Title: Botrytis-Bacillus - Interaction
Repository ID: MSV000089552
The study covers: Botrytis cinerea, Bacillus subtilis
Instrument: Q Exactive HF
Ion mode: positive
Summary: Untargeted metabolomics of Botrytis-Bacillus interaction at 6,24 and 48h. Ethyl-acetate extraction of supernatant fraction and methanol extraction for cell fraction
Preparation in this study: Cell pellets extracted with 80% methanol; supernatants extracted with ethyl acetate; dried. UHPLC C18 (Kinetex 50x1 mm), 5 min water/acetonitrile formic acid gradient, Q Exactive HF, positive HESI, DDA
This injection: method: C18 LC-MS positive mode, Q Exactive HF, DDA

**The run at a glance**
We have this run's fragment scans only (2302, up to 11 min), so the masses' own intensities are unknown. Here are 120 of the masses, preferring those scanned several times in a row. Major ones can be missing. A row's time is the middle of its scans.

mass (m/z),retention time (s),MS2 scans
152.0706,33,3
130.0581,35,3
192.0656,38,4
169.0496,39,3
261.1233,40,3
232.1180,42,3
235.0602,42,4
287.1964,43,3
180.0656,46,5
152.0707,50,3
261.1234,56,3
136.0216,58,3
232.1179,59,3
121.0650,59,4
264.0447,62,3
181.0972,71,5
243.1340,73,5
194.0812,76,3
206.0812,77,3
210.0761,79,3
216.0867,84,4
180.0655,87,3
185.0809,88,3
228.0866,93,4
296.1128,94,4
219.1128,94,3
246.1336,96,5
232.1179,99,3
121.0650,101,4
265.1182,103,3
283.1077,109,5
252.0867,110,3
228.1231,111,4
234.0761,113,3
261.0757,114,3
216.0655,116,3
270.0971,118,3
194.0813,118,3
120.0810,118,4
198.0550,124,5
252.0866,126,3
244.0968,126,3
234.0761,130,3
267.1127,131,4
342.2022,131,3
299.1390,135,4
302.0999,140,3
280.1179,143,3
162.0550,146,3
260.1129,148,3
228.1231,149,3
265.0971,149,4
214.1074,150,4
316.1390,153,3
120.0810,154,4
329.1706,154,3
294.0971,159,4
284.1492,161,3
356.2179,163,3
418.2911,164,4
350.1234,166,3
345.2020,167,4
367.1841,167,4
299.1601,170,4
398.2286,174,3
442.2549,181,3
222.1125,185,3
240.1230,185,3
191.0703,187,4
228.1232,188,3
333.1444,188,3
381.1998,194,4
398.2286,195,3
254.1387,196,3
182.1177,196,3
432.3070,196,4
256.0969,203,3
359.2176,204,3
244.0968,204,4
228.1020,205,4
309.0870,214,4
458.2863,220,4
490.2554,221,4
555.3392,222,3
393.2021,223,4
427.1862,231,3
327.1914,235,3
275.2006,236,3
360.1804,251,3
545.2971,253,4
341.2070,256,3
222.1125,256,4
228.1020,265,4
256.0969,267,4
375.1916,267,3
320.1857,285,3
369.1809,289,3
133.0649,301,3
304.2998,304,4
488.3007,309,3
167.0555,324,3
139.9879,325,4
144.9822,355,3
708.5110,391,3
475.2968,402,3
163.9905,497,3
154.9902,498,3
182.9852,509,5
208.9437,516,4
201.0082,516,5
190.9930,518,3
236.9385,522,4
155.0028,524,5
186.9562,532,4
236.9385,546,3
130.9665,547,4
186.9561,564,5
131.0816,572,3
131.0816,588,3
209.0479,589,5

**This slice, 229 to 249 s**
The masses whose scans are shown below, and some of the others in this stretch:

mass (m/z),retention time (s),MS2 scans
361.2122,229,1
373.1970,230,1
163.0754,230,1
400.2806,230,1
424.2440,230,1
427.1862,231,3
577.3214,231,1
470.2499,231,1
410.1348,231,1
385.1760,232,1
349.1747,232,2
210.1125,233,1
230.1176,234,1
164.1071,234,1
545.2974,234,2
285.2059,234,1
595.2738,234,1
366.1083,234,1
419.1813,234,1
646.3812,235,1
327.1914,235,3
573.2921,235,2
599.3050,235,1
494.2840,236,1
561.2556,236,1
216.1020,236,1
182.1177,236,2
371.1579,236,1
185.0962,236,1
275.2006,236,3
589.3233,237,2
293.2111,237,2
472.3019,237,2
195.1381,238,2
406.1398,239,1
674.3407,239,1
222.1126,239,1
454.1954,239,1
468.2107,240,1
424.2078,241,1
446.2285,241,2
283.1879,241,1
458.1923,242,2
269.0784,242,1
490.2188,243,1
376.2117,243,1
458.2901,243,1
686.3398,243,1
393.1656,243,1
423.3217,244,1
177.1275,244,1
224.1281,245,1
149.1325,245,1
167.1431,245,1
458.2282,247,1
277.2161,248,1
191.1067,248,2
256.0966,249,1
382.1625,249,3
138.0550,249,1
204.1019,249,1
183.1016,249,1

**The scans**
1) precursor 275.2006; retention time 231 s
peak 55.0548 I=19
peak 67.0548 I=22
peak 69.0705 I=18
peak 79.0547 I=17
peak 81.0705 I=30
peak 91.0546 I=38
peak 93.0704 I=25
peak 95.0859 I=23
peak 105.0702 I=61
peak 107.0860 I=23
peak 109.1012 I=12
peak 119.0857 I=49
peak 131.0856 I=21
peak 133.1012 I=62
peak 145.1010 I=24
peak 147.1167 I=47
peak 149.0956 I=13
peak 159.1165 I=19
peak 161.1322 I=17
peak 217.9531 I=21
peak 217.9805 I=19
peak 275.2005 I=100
Ion formula C18H27O2+; adduct and structure open. Likely class: Fatty Acyls.
Fragment ions:
  m/z 275.2005 C18H27O2+ precursor
  m/z 161.1322 C12H17+
  m/z 159.1165 C12H15+
  m/z 149.0956 C10H13O+
  m/z 147.1167 C11H15+
  m/z 145.1010 C11H13+
  m/z 133.1012 C10H13+
  m/z 131.0856 C10H11+
  m/z 119.0857 C9H11+
  m/z 109.1012 C8H13+
  m/z 107.0860 C8H11+
  m/z 105.0702 C8H9+
  m/z 95.0859 C7H11+
  m/z 93.0704 C7H9+
  m/z 91.0546 C7H7+
  m/z 81.0705 C6H9+
  m/z 79.0547 C6H7+
  m/z 69.0705 C5H9+
  m/z 67.0548 C5H7+
  m/z 55.0548 C4H7+

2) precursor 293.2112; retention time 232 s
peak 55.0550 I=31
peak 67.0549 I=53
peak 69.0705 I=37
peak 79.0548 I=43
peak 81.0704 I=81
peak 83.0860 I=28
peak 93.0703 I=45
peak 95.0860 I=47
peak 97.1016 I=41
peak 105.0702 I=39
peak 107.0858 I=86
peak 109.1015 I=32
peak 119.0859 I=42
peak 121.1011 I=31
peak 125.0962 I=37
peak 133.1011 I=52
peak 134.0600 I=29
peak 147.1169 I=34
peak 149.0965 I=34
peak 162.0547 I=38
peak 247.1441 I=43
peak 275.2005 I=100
Ion formula C18H29O3+; adduct and structure open. Likely class: Fatty Acyls.
Fragment ions:
  m/z 275.2005 C18H27O2+
  m/z 149.0965 C10H13O+
  m/z 147.1169 C11H15+
  m/z 133.1011 C10H13+
  m/z 125.0962 C8H13O+
  m/z 121.1011 C9H13+
  m/z 119.0859 C9H11+
  m/z 109.1015 C8H13+
  m/z 107.0858 C8H11+
  m/z 105.0702 C8H9+
  m/z 97.1016 C7H13+
  m/z 95.0860 C7H11+
  m/z 93.0703 C7H9+
  m/z 83.0860 C6H11+
  m/z 81.0704 C6H9+
  m/z 79.0548 C6H7+
  m/z 69.0705 C5H9+
  m/z 67.0549 C5H7+
  m/z 55.0550 C4H7+

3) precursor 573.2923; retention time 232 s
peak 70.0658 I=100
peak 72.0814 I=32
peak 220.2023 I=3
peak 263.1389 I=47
Ion formula C29H41N4O8+; adduct and structure open. Likely class: Carboxylic acids and derivatives. This ion alone may not settle the call.
Fragment ions:
  m/z 263.1389 C14H19N2O3+
  m/z 72.0814 C4H10N+
  m/z 70.0658 C4H8N+

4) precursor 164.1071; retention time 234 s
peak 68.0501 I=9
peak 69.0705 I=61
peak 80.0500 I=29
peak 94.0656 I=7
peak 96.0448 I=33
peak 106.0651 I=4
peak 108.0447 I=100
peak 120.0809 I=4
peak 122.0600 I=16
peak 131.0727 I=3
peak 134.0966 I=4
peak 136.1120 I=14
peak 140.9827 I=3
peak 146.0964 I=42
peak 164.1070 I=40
Ion formula C10H14NO+; adduct and structure open. Possibly formed in the source.
Fragment ions:
  m/z 164.1070 C10H14NO+ precursor
  m/z 146.0964 C10H12N+
  m/z 136.1120 C9H14N+
  m/z 134.0966 C9H12N+
  m/z 122.0600 C7H8NO+
  m/z 120.0809 C8H10N+
  m/z 108.0447 C6H6NO+
  m/z 96.0448 C5H6NO+
  m/z 94.0656 C6H8N+
  m/z 80.0500 C5H6N+
  m/z 69.0705 C5H9+
  m/z 68.0501 C4H6N+

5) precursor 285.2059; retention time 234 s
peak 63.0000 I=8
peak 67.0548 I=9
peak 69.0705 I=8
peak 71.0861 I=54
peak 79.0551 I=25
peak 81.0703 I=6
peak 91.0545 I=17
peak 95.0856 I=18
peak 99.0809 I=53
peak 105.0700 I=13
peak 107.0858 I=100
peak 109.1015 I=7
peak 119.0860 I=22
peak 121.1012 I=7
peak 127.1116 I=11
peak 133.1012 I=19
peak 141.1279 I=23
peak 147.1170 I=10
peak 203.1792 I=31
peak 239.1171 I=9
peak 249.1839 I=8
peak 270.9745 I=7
C16H29O4+; most likely C16H28O4 as [M+H]+. No structure assigned.
Fragment ions:
  m/z 203.1792 C15H23+
  m/z 147.1170 C11H15+
  m/z 141.1279 C9H17O+
  m/z 133.1012 C10H13+
  m/z 127.1116 C8H15O+
  m/z 121.1012 C9H13+
  m/z 119.0860 C9H11+
  m/z 109.1015 C8H13+
  m/z 107.0858 C8H11+
  m/z 105.0700 C8H9+
  m/z 99.0809 C6H11O+
  m/z 95.0856 C7H11+
  m/z 91.0545 C7H7+
  m/z 81.0703 C6H9+
  m/z 79.0551 C6H7+
  m/z 71.0861 C5H11+
  m/z 69.0705 C5H9+
  m/z 67.0548 C5H7+

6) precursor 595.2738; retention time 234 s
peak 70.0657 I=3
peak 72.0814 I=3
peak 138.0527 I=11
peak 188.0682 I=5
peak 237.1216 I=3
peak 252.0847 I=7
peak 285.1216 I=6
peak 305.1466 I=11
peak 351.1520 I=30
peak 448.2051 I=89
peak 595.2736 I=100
C29H40N4NaO8+; most likely C29H40N4O8 as [M+Na]+. No structure assigned. Likely class: Carboxylic acids and derivatives.
Fragment ions:
  m/z 595.2736 C29H40N4NaO8+ precursor
  m/z 448.2051 C20H31N3NaO7+
  m/z 351.1520 C12H23N4O8+
  m/z 305.1466 C11H21N4O6+
  m/z 285.1216 C14H18N2NaO3+
  m/z 252.0847 C10H15NNaO5+
  m/z 188.0682 C9H11NNaO2+
  m/z 138.0527 C5H9NNaO2+

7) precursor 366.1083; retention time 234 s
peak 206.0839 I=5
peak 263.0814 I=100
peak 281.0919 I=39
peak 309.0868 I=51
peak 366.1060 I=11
C19H16N3O5+; most likely C19H15N3O5 as [M+H]+. No structure assigned.
Fragment ions:
  m/z 366.1060 C19H16N3O5+ precursor
  m/z 309.0868 C17H13N2O4+
  m/z 281.0919 C16H13N2O3+
  m/z 263.0814 C16H11N2O2+
Candidates for C19H15N3O5 [M+H]+, with the chance of each:
  O=C(O)CNC(=O)c1cc2c([nH]c3ccccc32)c(-c2ccc(CO)o2)n1 (in silico), p=0.18
  other, p=0.82

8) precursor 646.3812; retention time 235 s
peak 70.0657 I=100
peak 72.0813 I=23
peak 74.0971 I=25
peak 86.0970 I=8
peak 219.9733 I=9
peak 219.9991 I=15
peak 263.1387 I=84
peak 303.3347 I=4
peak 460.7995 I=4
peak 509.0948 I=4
Fragments with one fitting formula: 86.0970 C5H12N+, 74.0971 C4H12N+, 72.0813 C4H10N+, 70.0657 C4H8N+.

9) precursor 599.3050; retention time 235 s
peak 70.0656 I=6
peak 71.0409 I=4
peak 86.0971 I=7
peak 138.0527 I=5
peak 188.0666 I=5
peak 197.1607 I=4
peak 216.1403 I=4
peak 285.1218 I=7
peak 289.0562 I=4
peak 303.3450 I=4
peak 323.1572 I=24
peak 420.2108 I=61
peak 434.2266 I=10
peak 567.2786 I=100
Fragments with one fitting formula: 86.0971 C5H12N+, 70.0656 C4H8N+.

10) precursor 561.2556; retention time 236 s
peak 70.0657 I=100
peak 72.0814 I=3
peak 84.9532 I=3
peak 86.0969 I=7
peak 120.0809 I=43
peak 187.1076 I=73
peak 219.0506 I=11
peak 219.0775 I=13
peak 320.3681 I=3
Formula candidates: C27H37N4O9+ 0.12. Fragments with one fitting formula: 120.0809 C8H10N+, 86.0969 C5H12N+, 70.0657 C4H8N+.

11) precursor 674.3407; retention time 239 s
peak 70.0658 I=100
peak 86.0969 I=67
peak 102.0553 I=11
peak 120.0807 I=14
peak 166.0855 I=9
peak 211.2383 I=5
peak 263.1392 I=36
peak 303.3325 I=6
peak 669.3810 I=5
Fragments with one fitting formula: 120.0807 C8H10N+, 102.0553 C4H8NO2+, 86.0969 C5H12N+, 70.0658 C4H8N+.

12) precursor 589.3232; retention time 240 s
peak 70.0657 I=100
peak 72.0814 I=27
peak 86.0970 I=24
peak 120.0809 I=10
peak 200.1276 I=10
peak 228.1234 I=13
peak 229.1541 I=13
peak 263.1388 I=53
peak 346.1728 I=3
Fragments with one fitting formula: 120.0809 C8H10N+, 86.0970 C5H12N+, 72.0814 C4H10N+, 70.0657 C4H8N+.

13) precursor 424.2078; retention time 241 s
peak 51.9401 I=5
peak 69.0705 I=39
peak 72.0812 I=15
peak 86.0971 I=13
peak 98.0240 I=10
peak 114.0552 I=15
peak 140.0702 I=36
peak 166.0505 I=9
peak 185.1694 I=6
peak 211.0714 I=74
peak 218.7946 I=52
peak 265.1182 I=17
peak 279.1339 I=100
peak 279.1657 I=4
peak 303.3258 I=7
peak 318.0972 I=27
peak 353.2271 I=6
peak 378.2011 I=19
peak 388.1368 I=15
C20H30N3O7+; most likely C20H29N3O7 as [M+H]+. No structure assigned.
Fragment ions:
  m/z 279.1339 C14H19N2O4+
  m/z 265.1182 C13H17N2O4+
  m/z 211.0714 C9H11N2O4+
  m/z 166.0505 C8H8NO3+
  m/z 140.0702 C7H10NO2+
  m/z 114.0552 C5H8NO2+
  m/z 98.0240 C4H4NO2+
  m/z 86.0971 C5H12N+
  m/z 72.0812 C4H10N+
  m/z 69.0705 C5H9+

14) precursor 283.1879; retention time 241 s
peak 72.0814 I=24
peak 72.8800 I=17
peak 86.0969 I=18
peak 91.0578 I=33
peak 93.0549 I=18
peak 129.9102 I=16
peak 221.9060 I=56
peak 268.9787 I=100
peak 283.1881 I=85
Fragments with one fitting formula: 93.0549 C3H9O3+, 86.0969 C5H12N+, 72.0814 C4H10N+.

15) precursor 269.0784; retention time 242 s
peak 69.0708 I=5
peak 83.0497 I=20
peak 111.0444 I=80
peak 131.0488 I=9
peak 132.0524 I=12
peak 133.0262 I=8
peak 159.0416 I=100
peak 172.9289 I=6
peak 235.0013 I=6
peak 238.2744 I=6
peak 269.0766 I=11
Formula candidates: C9H18O7P+ 0.51; C14H14NaO4+ 0.19. If right, neutral C9H17O7P, [M+H]+. Assuming C9H18O7P+: assigned product ions: 159.0416 C3H12O5P+, 131.0488 C9H7O+, 111.0444 C6H7O2+, 83.0497 C5H7O+, 69.0708 C5H9+.

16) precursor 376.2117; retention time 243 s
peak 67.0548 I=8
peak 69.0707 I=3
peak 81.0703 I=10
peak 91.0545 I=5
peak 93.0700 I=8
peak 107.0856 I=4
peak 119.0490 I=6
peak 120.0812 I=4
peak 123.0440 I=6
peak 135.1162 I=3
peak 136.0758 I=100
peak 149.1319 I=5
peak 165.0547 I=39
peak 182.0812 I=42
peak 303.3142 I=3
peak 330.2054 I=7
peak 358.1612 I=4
C21H30NO5+; most likely C21H29NO5 as [M+H]+. No structure assigned. Likely class: Carboxylic acids and derivatives.
Fragment ions:
  m/z 182.0812 C9H12NO3+
  m/z 165.0547 C9H9O3+
  m/z 149.1319 C11H17+
  m/z 136.0758 C8H10NO+
  m/z 123.0440 C7H7O2+
  m/z 119.0490 C8H7O+
  m/z 93.0700 C7H9+
  m/z 91.0545 C7H7+
  m/z 81.0703 C6H9+
  m/z 67.0548 C5H7+

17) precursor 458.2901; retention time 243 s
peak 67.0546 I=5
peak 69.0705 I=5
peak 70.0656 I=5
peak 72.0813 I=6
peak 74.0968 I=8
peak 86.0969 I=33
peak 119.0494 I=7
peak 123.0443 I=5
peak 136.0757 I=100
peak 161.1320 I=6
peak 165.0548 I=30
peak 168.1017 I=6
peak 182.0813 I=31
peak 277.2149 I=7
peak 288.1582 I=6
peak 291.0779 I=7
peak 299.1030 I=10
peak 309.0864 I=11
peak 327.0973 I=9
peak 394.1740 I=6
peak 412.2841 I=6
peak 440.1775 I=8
C27H40NO5+; most likely C27H39NO5 as [M+H]+. No structure assigned. Likely class: Carboxylic acids and derivatives.
Fragment ions:
  m/z 182.0813 C9H12NO3+
  m/z 168.1017 C9H14NO2+
  m/z 165.0548 C9H9O3+
  m/z 161.1320 C12H17+
  m/z 136.0757 C8H10NO+
  m/z 123.0443 C7H7O2+
  m/z 119.0494 C8H7O+
  m/z 86.0969 C5H12N+
  m/z 74.0968 C4H12N+
  m/z 72.0813 C4H10N+
  m/z 70.0656 C4H8N+
  m/z 69.0705 C5H9+
  m/z 67.0546 C5H7+

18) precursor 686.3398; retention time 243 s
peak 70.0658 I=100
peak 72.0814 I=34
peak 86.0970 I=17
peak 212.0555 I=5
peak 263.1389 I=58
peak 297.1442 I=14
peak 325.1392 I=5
Tentative composition C34H48N5O10+. Likely class: Carboxylic acids and derivatives.
Fragment ions:
  m/z 263.1389 C14H19N2O3+
  m/z 212.0555 C9H10NO5+
  m/z 86.0970 C5H12N+
  m/z 72.0814 C4H10N+
  m/z 70.0658 C4H8N+

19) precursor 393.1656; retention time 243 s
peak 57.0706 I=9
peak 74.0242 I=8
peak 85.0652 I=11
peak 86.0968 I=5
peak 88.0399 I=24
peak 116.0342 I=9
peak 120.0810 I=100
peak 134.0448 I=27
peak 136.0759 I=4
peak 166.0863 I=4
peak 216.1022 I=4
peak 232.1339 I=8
C19H25N2O7+; most likely C19H24N2O7 as [M+H]+. No structure assigned. Likely class: Carboxylic acids and derivatives.
Fragment ions:
  m/z 232.1339 C14H18NO2+
  m/z 216.1022 C13H14NO2+
  m/z 134.0448 C4H8NO4+
  m/z 120.0810 C8H10N+
  m/z 116.0342 C4H6NO3+
  m/z 88.0399 C3H6NO2+
  m/z 86.0968 C5H12N+
  m/z 85.0652 C5H9O+
  m/z 74.0242 C2H4NO2+
  m/z 57.0706 C4H9+

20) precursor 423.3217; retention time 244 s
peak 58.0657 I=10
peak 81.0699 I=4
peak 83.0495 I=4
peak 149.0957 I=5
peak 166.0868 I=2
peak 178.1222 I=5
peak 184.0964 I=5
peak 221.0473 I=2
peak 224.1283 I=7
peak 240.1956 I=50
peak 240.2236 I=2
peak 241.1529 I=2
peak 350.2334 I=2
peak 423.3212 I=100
C24H43N2O4+; most likely C24H42N2O4 as [M+H]+. No structure assigned. Likely class: Carboxylic acids and derivatives.
Fragment ions:
  m/z 423.3212 C24H43N2O4+ precursor
  m/z 240.1956 C14H26NO2+
  m/z 224.1283 C12H18NO3+
  m/z 184.0964 C9H14NO3+
  m/z 178.1222 C11H16NO+
  m/z 149.0957 C10H13O+
  m/z 83.0495 C5H7O+
  m/z 81.0699 C6H9+
  m/z 58.0657 C3H8N+
Candidates for C24H42N2O4 [M+H]+, with the chance of each:
  CC1(C)CC2(CC(C)(C)N1)OC1(CCCCCCCCCCC1)N(CC(=O)O)C2=O (in silico), p=0.15
  other, p=0.85

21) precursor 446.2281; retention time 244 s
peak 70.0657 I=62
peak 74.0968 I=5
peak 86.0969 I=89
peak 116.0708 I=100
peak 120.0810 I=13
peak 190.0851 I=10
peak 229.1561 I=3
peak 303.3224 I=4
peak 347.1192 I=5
C23H32N3O6+; most likely C23H31N3O6 as [M+H]+. No structure assigned. Likely class: Carboxylic acids and derivatives.
Fragment ions:
  m/z 120.0810 C8H10N+
  m/z 116.0708 C5H10NO2+
  m/z 86.0969 C5H12N+
  m/z 74.0968 C4H12N+
  m/z 70.0657 C4H8N+

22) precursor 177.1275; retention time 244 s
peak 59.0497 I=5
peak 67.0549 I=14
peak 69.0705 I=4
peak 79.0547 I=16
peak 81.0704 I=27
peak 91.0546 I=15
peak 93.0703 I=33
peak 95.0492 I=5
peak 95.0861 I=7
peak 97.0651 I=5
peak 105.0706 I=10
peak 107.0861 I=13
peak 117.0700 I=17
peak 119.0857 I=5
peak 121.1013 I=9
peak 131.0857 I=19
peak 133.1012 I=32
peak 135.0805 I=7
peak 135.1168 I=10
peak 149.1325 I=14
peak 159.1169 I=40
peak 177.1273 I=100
Ion formula C12H17O+; adduct and structure open.
Fragment ions:
  m/z 177.1273 C12H17O+ precursor
  m/z 159.1169 C12H15+
  m/z 149.1325 C11H17+
  m/z 135.1168 C10H15+
  m/z 135.0805 C9H11O+
  m/z 133.1012 C10H13+
  m/z 131.0857 C10H11+
  m/z 121.1013 C9H13+
  m/z 119.0857 C9H11+
  m/z 117.0700 C9H9+
  m/z 107.0861 C8H11+
  m/z 105.0706 C8H9+
  m/z 97.0651 C6H9O+
  m/z 95.0861 C7H11+
  m/z 95.0492 C6H7O+
  m/z 93.0703 C7H9+
  m/z 91.0546 C7H7+
  m/z 81.0704 C6H9+
  m/z 79.0547 C6H7+
  m/z 69.0705 C5H9+
  m/z 67.0549 C5H7+
  m/z 59.0497 C3H7O+

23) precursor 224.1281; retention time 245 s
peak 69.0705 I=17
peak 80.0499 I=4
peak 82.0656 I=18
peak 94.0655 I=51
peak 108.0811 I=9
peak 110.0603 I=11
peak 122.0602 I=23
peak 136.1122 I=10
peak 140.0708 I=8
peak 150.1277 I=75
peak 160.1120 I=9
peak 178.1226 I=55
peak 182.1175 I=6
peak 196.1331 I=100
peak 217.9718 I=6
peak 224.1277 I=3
Ion formula C12H18NO3+; adduct and structure open. Likely class: Carboxylic acids and derivatives.
Fragment ions:
  m/z 224.1277 C12H18NO3+ precursor
  m/z 196.1331 C11H18NO2+
  m/z 182.1175 C10H16NO2+
  m/z 178.1226 C11H16NO+
  m/z 160.1120 C11H14N+
  m/z 150.1277 C10H16N+
  m/z 140.0708 C7H10NO2+
  m/z 136.1122 C9H14N+
  m/z 122.0602 C7H8NO+
  m/z 110.0603 C6H8NO+
  m/z 108.0811 C7H10N+
  m/z 94.0655 C6H8N+
  m/z 82.0656 C5H8N+
  m/z 80.0499 C5H6N+
  m/z 69.0705 C5H9+

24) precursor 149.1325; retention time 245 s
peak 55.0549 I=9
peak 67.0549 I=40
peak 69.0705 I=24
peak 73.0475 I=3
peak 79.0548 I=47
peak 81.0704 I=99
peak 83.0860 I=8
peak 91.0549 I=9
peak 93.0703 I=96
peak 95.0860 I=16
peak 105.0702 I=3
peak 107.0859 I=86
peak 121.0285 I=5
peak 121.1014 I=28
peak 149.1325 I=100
Ion formula C11H17+; adduct and structure open.
Fragment ions:
  m/z 149.1325 C11H17+ precursor
  m/z 121.1014 C9H13+
  m/z 107.0859 C8H11+
  m/z 95.0860 C7H11+
  m/z 93.0703 C7H9+
  m/z 91.0549 C7H7+
  m/z 83.0860 C6H11+
  m/z 81.0704 C6H9+
  m/z 79.0548 C6H7+
  m/z 69.0705 C5H9+
  m/z 67.0549 C5H7+
  m/z 55.0549 C4H7+

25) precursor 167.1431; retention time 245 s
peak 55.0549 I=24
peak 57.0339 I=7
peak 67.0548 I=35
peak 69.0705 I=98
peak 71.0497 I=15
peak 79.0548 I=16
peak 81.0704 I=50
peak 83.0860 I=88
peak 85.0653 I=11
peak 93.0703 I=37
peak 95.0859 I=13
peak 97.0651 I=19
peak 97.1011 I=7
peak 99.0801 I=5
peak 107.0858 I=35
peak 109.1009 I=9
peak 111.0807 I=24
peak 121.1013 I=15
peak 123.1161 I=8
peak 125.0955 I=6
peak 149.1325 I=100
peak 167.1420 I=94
Level 3: related to the [M+H-2H2O]+ ion of 12-Hydroxy lauric acid, O=C(O)CCCCCCCCCCCO, with -CH2 (-14.0157 Da). Ion formula C11H19O+.
Fragment ions:
  m/z 167.1420 C11H19O+ precursor
  m/z 149.1325 C11H17+
  m/z 125.0955 C8H13O+
  m/z 121.1013 C9H13+
  m/z 111.0807 C7H11O+
  m/z 109.1009 C8H13+
  m/z 107.0858 C8H11+
  m/z 99.0801 C6H11O+
  m/z 97.1011 C7H13+
  m/z 97.0651 C6H9O+
  m/z 95.0859 C7H11+
  m/z 93.0703 C7H9+
  m/z 85.0653 C5H9O+
  m/z 83.0860 C6H11+
  m/z 81.0704 C6H9+
  m/z 79.0548 C6H7+
  m/z 71.0497 C4H7O+
  m/z 69.0705 C5H9+
  m/z 67.0548 C5H7+
  m/z 57.0339 C3H5O+
  m/z 55.0549 C4H7+

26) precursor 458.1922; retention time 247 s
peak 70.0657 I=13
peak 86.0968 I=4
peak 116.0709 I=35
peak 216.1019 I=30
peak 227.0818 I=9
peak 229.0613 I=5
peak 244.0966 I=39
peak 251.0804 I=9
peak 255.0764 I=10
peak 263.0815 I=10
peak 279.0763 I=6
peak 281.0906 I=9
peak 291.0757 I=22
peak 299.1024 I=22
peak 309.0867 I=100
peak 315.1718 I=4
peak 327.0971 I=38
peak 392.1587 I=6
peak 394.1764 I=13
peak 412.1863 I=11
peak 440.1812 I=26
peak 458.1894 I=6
C23H28N3O7+; most likely C23H27N3O7 as [M+H]+. No structure assigned.
Fragment ions:
  m/z 458.1894 C23H28N3O7+ precursor
  m/z 440.1812 C23H26N3O6+
  m/z 412.1863 C22H26N3O5+
  m/z 394.1764 C22H24N3O4+
  m/z 315.1718 C18H23N2O3+
  m/z 299.1024 C16H15N2O4+
  m/z 279.0763 C16H11N2O3+
  m/z 263.0815 C16H11N2O2+
  m/z 255.0764 C14H11N2O3+
  m/z 244.0966 C14H14NO3+
  m/z 229.0613 C12H9N2O3+
  m/z 227.0818 C13H11N2O2+
  m/z 216.1019 C13H14NO2+
  m/z 116.0709 C5H10NO2+
  m/z 86.0968 C5H12N+
  m/z 70.0657 C4H8N+

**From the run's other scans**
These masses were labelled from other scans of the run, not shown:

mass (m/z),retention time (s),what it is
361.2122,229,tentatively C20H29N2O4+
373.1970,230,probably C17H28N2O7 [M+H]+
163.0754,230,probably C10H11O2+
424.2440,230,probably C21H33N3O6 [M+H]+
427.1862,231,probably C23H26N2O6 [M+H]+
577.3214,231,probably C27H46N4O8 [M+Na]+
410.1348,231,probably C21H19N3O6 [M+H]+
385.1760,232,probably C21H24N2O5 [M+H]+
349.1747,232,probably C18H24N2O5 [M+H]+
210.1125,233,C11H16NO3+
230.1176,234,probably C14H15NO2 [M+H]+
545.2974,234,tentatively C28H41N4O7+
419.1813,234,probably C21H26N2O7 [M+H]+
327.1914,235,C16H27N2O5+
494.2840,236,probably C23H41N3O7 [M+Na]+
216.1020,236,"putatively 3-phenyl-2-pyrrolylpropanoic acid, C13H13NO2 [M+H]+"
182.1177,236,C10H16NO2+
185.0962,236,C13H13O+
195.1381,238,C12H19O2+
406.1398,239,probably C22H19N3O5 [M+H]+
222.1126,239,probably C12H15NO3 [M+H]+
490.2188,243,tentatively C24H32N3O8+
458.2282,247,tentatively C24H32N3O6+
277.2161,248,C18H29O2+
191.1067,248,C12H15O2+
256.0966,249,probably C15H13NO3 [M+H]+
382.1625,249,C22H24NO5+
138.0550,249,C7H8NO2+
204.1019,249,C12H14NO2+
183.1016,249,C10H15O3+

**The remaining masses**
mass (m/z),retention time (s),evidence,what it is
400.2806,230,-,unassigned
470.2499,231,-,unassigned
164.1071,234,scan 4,C10H14NO+
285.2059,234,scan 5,probably C16H28O4 [M+H]+
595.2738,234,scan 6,probably C29H40N4O8 [M+Na]+
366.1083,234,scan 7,probably C19H15N3O5 [M+H]+
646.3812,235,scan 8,unassigned
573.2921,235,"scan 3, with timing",probably [M+H]+ of the molecule that gives 595.2738 (C29H40N4O8)
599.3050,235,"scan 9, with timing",probably [M+2Na-H]+ of the molecule that gives 577.3214 (C27H46N4O8)
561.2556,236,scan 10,unassigned
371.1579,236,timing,probably [M+Na]+ of the molecule that gives 349.1747 (C18H24N2O5)
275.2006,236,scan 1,C18H27O2+
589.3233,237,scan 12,unassigned
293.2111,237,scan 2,C18H29O3+
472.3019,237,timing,probably [M+H]+ of the molecule that gives 494.2840 (C23H41N3O7)
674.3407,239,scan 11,unassigned
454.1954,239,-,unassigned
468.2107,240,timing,probably [M+Na]+ of the molecule that gives 446.2285 (C23H31N3O6)
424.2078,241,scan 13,probably C20H29N3O7 [M+H]+
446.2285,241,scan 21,probably C23H31N3O6 [M+H]+
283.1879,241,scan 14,unassigned
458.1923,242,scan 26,probably C23H27N3O7 [M+H]+
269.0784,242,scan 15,unassigned
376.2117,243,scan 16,probably C21H29NO5 [M+H]+
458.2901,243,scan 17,probably C27H39NO5 [M+H]+
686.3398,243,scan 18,tentatively C34H48N5O10+
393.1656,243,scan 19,probably C19H24N2O7 [M+H]+
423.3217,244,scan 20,probably C24H42N2O4 [M+H]+
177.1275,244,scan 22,C12H17O+
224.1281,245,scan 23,C12H18NO3+
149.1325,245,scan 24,C11H17+
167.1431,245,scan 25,C11H19O+

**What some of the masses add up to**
- At 231 s, 2 masses probably come from one molecule, C27H46N4O8: 577.3214 [M+Na]+ and 599.3050 [M+2Na-H]+.
- At 232 s, 2 masses probably come from one molecule, C18H24N2O5: 349.1747 [M+H]+ and 371.1579 [M+Na]+.
- At 234 s, 2 masses probably come from one molecule, C29H40N4O8: 595.2738 [M+Na]+ and 573.2921 [M+H]+.
- At 236 s, 2 masses probably come from one molecule, C23H41N3O7: 494.2840 [M+Na]+ and 472.3019 [M+H]+.
- At 241 s, 2 masses probably come from one molecule, C23H31N3O6: 446.2285 [M+H]+ and 468.2107 [M+Na]+.